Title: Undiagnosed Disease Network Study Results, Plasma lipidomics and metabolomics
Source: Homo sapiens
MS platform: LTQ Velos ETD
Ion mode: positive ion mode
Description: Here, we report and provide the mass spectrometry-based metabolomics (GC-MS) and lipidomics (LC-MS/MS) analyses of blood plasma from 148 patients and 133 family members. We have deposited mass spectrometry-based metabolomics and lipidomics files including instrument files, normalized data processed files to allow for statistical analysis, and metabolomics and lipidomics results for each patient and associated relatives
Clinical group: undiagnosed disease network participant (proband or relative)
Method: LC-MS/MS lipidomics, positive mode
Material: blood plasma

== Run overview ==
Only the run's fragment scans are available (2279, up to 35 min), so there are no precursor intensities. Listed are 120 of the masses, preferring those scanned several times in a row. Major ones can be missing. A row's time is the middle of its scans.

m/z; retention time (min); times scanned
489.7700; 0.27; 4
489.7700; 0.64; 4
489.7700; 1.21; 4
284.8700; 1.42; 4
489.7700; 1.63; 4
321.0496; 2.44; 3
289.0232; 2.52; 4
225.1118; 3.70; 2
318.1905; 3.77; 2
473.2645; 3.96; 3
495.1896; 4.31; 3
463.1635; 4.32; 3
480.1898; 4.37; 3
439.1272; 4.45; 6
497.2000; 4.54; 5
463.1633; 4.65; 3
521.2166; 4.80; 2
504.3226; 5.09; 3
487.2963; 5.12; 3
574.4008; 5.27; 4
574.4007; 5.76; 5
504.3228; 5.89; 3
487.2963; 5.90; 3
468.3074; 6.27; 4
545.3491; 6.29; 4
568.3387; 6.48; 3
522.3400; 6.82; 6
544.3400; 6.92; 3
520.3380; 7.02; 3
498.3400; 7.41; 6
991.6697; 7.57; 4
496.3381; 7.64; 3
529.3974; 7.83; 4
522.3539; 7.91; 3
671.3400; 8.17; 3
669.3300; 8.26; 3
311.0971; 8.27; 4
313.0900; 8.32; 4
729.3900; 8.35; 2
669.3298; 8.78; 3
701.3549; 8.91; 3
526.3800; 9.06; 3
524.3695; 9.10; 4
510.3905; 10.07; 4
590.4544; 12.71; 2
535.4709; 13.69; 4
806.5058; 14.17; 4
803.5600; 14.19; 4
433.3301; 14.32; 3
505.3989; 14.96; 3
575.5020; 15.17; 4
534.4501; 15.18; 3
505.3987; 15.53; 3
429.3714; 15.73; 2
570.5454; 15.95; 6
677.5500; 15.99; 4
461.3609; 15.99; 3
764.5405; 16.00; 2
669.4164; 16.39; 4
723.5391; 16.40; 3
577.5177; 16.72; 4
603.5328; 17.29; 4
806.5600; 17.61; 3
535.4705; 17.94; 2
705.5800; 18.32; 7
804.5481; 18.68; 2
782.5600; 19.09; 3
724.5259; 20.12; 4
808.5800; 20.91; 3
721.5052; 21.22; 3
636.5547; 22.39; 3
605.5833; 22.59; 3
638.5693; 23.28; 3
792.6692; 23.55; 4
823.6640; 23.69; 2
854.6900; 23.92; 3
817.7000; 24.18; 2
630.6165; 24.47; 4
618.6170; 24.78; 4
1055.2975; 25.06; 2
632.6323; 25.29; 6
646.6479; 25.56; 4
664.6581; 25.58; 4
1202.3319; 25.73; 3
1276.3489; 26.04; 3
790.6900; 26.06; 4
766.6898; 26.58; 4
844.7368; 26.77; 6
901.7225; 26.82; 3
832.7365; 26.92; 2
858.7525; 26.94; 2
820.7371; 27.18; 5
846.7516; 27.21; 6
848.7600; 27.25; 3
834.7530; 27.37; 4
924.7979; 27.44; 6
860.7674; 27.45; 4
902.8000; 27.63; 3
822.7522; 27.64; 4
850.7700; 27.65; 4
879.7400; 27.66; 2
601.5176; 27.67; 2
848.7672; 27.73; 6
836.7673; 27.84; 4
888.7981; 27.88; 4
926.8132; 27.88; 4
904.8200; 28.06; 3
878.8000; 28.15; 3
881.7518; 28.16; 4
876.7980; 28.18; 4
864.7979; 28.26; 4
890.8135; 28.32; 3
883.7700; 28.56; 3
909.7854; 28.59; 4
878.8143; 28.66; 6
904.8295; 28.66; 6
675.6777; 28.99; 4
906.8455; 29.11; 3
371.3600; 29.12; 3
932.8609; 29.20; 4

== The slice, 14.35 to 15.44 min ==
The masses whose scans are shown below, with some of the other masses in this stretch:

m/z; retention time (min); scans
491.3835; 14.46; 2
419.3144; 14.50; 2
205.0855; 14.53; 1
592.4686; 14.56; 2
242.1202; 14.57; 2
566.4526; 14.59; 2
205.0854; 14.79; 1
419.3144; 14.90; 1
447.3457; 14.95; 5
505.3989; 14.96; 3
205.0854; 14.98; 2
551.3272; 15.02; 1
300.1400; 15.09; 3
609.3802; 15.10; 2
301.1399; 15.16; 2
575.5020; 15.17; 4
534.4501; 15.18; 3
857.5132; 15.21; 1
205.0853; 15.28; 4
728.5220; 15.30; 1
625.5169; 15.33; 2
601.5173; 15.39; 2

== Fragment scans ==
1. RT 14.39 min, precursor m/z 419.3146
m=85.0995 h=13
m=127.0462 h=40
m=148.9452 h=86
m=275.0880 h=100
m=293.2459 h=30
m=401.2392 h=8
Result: Ion formula C26H43O4+; adduct and structure open. A better scan would help confirm this. Much of the strong signal is not assigned to this ion.

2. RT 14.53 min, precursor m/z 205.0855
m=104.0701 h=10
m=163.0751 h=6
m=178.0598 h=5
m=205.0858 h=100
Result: Best ion formula, uncertain: C12H13O3+. A better scan would help confirm this.

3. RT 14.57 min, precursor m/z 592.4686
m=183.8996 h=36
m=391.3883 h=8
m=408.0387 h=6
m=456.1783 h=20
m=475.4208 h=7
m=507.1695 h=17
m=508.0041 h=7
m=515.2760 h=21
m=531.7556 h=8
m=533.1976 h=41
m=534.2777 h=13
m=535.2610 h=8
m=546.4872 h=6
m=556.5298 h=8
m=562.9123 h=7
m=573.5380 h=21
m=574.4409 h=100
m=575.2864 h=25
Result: Ion formula C32H67NO6P+; adduct and structure open. A better scan would help confirm this.

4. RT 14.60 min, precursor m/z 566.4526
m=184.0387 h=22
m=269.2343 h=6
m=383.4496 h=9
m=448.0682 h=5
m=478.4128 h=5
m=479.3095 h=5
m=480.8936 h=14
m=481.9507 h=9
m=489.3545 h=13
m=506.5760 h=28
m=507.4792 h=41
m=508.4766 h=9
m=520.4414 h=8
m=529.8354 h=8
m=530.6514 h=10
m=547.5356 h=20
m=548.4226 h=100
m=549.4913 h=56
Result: Ion formula C30H65NO6P+; adduct and structure open. A better scan would help confirm this.

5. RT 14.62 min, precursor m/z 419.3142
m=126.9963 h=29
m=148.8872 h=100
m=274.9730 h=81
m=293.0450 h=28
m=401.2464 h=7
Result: Best ion formula, uncertain: C26H43O4+. A better scan would help confirm this. Much of the strong signal is not assigned to this ion.

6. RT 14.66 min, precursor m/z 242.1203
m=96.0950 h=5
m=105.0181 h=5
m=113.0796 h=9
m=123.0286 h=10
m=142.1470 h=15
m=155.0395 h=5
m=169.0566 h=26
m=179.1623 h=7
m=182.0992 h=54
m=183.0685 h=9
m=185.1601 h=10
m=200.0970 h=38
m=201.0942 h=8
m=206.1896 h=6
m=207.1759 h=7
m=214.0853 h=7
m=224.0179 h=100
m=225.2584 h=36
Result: Precursor loses C2H4O2 to 182.0992.

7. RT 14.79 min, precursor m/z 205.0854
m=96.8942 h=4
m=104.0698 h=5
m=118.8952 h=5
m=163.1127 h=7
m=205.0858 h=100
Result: Best ion formula, uncertain: C12H13O3+.

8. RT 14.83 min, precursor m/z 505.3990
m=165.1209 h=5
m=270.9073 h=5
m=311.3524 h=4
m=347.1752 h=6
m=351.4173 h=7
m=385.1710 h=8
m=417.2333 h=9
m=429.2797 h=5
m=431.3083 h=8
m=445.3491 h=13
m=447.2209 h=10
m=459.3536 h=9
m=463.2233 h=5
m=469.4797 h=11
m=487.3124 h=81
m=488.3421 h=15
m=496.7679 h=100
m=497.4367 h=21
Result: Best ion formula, uncertain: C30H53N2O4+. A better scan would help confirm this. Much of the strong signal is not assigned to this ion.

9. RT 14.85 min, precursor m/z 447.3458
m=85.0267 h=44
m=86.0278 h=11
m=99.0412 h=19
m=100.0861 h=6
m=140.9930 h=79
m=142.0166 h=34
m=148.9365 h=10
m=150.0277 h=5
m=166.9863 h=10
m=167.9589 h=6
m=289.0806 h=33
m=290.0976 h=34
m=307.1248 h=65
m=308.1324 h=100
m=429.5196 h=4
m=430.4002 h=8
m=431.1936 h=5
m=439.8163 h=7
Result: Best ion formula, uncertain: C28H47O4+. A better scan would help confirm this. Much of the strong signal is not assigned to this ion.

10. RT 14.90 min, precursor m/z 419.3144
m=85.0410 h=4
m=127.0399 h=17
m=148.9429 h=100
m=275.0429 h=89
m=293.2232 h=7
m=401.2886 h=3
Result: Ion formula C26H43O4+; adduct and structure open. A better scan would help confirm this. Much of the strong signal is not assigned to this ion.

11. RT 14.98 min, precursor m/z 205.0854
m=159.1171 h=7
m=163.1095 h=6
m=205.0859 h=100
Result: Best ion formula, uncertain: C12H13O3+. A better scan would help confirm this.

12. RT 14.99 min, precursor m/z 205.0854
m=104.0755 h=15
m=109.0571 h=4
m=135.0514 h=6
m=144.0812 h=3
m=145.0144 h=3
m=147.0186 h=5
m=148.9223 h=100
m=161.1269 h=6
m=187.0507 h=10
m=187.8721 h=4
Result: Best ion formula, uncertain: C12H13O3+. A better scan would help confirm this. Much of the strong signal is not assigned to this ion.

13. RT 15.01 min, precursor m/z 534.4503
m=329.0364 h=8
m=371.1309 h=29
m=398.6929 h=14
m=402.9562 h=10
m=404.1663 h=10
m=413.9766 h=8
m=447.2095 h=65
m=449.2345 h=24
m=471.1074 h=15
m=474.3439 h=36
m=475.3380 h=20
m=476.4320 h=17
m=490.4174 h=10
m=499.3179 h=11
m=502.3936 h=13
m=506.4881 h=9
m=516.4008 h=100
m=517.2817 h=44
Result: Best ion formula, uncertain: C33H60NO4+. Much of the strong signal is not assigned to this ion.

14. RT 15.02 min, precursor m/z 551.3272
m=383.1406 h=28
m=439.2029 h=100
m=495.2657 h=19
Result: Tentatively bis(2,4-ditert-butylphenyl) phenyl phosphate, CC(C)(C)c1ccc(OP(=O)(Oc2ccccc2)Oc2ccc(C(C)(C)C)cc2C(C)(C)C)c(C(C)(C)C)c1 (C34H47O4P, [M+H]+). Class: Organic phosphoric acids and derivatives.
Annotated peaks:
383.1406 = C22H24O4P+
439.2029 = C26H32O4P+
495.2657 = C30H40O4P+ (C4H8 lost)
Possible structures for C34H47O4P [M+H]+ (probability):
bis(2,4-ditert-butylphenyl) phenyl phosphate, CC(C)(C)c1ccc(OP(=O)(Oc2ccccc2)Oc2ccc(C(C)(C)C)cc2C(C)(C)C)c(C(C)(C)C)c1, p=0.55
not listed, p=0.45

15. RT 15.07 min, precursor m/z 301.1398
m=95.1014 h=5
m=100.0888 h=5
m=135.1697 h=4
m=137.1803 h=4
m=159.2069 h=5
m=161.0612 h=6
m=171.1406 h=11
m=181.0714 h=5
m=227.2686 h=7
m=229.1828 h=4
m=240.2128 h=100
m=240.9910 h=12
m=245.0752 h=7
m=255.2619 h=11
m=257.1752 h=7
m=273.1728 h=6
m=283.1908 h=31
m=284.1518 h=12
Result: Ion formula C16H22NaO4+; adduct and structure open. Another ion of the same compound would help confirm this.

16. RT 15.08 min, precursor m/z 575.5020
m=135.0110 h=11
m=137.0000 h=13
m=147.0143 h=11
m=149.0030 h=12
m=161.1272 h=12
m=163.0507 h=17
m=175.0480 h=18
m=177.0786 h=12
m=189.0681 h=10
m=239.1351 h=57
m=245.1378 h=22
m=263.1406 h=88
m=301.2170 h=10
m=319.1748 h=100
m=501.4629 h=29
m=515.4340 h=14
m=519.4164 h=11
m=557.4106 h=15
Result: Ion formula C37H67O4+; adduct and structure open. A better scan would help confirm this. Much of the strong signal is not assigned to this ion.

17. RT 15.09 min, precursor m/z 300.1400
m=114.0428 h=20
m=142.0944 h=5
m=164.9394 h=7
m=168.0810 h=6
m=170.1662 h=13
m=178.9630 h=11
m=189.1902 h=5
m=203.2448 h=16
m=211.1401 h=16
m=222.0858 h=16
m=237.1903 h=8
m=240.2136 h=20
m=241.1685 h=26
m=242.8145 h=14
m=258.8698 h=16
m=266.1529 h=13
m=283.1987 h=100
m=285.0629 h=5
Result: Precursor loses H2S to 266.1529. Small ions: 168.0810 C12H10N+.

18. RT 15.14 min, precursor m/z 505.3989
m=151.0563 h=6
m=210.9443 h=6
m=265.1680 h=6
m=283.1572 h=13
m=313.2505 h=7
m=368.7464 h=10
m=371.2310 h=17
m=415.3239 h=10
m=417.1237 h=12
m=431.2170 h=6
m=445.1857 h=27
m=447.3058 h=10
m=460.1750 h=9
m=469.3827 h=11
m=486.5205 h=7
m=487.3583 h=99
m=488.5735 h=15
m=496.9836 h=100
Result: Best ion formula, uncertain: C30H53N2O4+. A better scan would help confirm this. Much of the strong signal is not assigned to this ion.

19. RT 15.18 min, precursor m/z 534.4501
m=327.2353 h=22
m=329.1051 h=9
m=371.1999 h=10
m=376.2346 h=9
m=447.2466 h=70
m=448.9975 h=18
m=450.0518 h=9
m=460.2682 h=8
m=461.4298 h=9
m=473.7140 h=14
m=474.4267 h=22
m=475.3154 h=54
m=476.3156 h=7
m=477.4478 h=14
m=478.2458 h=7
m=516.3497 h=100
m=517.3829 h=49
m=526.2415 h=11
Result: Best ion formula, uncertain: C33H60NO4+. Much of the strong signal is not assigned to this ion.

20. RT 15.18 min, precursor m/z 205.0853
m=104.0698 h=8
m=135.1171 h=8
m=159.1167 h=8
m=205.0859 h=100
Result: Best ion formula, uncertain: C12H13O3+. A better scan would help confirm this.

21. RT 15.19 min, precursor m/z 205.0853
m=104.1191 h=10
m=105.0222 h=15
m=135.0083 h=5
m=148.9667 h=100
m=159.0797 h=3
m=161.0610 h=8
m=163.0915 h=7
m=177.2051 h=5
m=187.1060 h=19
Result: Best ion formula, uncertain: C12H13O3+. A better scan would help confirm this. Much of the strong signal is not assigned to this ion.

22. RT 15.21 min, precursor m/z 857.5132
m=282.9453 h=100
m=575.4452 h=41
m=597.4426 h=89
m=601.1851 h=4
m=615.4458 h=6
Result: Best ion formula, uncertain: C43H79NaO13P+. A better scan would help confirm this.

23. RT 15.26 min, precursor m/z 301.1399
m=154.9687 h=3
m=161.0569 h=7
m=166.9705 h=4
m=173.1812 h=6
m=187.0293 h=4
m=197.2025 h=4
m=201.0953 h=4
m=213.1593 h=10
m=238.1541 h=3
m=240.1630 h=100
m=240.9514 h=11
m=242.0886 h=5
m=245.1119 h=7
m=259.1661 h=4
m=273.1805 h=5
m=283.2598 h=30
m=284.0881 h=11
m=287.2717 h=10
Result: Ion formula C16H22NaO4+; adduct and structure open. Another ion of the same compound would help confirm this.

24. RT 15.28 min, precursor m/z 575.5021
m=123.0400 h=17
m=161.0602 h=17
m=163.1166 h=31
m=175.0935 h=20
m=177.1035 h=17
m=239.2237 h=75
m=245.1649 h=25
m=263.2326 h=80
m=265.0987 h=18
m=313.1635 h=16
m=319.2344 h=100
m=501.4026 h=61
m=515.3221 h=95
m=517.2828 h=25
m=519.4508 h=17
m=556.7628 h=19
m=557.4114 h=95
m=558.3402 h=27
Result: Ion formula C37H67O4+; adduct and structure open. A better scan would help confirm this. Much of the strong signal is not assigned to this ion.

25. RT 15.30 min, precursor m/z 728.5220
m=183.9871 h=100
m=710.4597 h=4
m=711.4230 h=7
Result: Best ion formula, uncertain: C40H75NO8P+. A better scan would help confirm this.

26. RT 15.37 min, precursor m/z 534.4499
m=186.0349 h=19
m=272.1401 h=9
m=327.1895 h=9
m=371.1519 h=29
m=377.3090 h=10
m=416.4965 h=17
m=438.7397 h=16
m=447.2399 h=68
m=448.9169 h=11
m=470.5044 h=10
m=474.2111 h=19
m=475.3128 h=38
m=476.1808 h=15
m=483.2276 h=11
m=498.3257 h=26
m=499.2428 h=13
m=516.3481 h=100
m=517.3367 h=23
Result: Best ion formula, uncertain: C33H60NO4+. A better scan would help confirm this. Much of the strong signal is not assigned to this ion.

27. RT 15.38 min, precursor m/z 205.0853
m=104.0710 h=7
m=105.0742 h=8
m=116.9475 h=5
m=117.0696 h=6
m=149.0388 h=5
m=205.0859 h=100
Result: Best ion formula, uncertain: C12H13O3+.

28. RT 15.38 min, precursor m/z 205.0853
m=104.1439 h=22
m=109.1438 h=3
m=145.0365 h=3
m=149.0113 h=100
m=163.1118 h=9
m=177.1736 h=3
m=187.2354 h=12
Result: Best ion formula, uncertain: C12H13O3+. Much of the strong signal is not assigned to this ion.

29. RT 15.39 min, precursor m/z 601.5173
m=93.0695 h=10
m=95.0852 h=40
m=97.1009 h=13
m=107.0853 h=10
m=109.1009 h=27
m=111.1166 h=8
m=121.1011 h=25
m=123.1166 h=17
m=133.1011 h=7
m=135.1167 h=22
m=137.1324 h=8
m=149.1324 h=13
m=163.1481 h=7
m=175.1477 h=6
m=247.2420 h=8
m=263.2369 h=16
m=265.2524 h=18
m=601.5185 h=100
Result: Likely formula C39H70O5 ([M+H-H2O]+, ion C39H69O4+).
Annotated peaks:
93.0695 = C7H9+
95.0852 = C7H11+
97.1009 = C7H13+
107.0853 = C8H11+
109.1009 = C8H13+
111.1166 = C8H15+
121.1011 = C9H13+
123.1166 = C9H15+
133.1011 = C10H13+
135.1167 = C10H15+
137.1324 = C10H17+
149.1324 = C11H17+
163.1481 = C12H19+
175.1477 = C13H19+
247.2420 = C18H31+
263.2369 = C18H31O+
265.2524 = C18H33O+
601.5185 = C39H69O4+ precursor

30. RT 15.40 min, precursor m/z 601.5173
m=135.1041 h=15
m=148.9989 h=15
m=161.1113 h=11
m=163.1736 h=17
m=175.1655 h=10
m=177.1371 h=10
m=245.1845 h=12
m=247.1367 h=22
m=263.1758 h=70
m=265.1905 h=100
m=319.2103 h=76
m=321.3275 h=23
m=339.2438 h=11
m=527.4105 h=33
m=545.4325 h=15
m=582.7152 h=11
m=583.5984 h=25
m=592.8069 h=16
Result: Ion formula C39H69O4+; adduct and structure open. A better scan would help confirm this. Much of the strong signal is not assigned to this ion.

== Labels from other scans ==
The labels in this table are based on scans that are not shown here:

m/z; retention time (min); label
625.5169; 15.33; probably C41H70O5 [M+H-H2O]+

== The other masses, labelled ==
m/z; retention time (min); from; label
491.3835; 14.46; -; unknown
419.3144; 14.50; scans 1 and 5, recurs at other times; probably C26H43O4+ (the spectrum may be mixed) (perhaps background, or a peak's tail)
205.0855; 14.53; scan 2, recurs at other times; tentatively C12H13O3+ (perhaps background, or a peak's tail)
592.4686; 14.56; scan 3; probably C32H67NO6P+
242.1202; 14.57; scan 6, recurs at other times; unknown (perhaps background, or a peak's tail)
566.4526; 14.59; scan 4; probably C30H65NO6P+
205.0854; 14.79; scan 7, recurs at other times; tentatively C12H13O3+ (perhaps background, or a peak's tail)
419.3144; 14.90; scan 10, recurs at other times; probably C26H43O4+ (the spectrum may be mixed) (perhaps background, or a peak's tail)
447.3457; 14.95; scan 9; tentatively C28H47O4+ (the spectrum may be mixed)
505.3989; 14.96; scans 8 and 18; tentatively C30H53N2O4+ (the spectrum may be mixed)
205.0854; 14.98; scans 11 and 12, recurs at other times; tentatively C12H13O3+ (perhaps background, or a peak's tail)
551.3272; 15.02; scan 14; tentatively bis(2,4-ditert-butylphenyl) phenyl phosphate, C34H47O4P [M+H]+, usually a lab contaminant
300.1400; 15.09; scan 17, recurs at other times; unknown (perhaps background, or a peak's tail)
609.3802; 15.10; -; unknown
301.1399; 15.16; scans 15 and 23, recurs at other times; probably C16H22NaO4+ (perhaps background, or a peak's tail)
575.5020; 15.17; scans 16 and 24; probably C37H67O4+ (the spectrum may be mixed)
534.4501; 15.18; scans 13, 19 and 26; tentatively C33H60NO4+ (the spectrum may be mixed)
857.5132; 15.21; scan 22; tentatively C43H79NaO13P+
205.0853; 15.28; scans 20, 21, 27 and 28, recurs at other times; tentatively C12H13O3+ (perhaps background, or a peak's tail)
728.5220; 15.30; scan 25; tentatively C40H75NO8P+
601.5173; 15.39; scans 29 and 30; probably C39H70O5 [M+H-H2O]+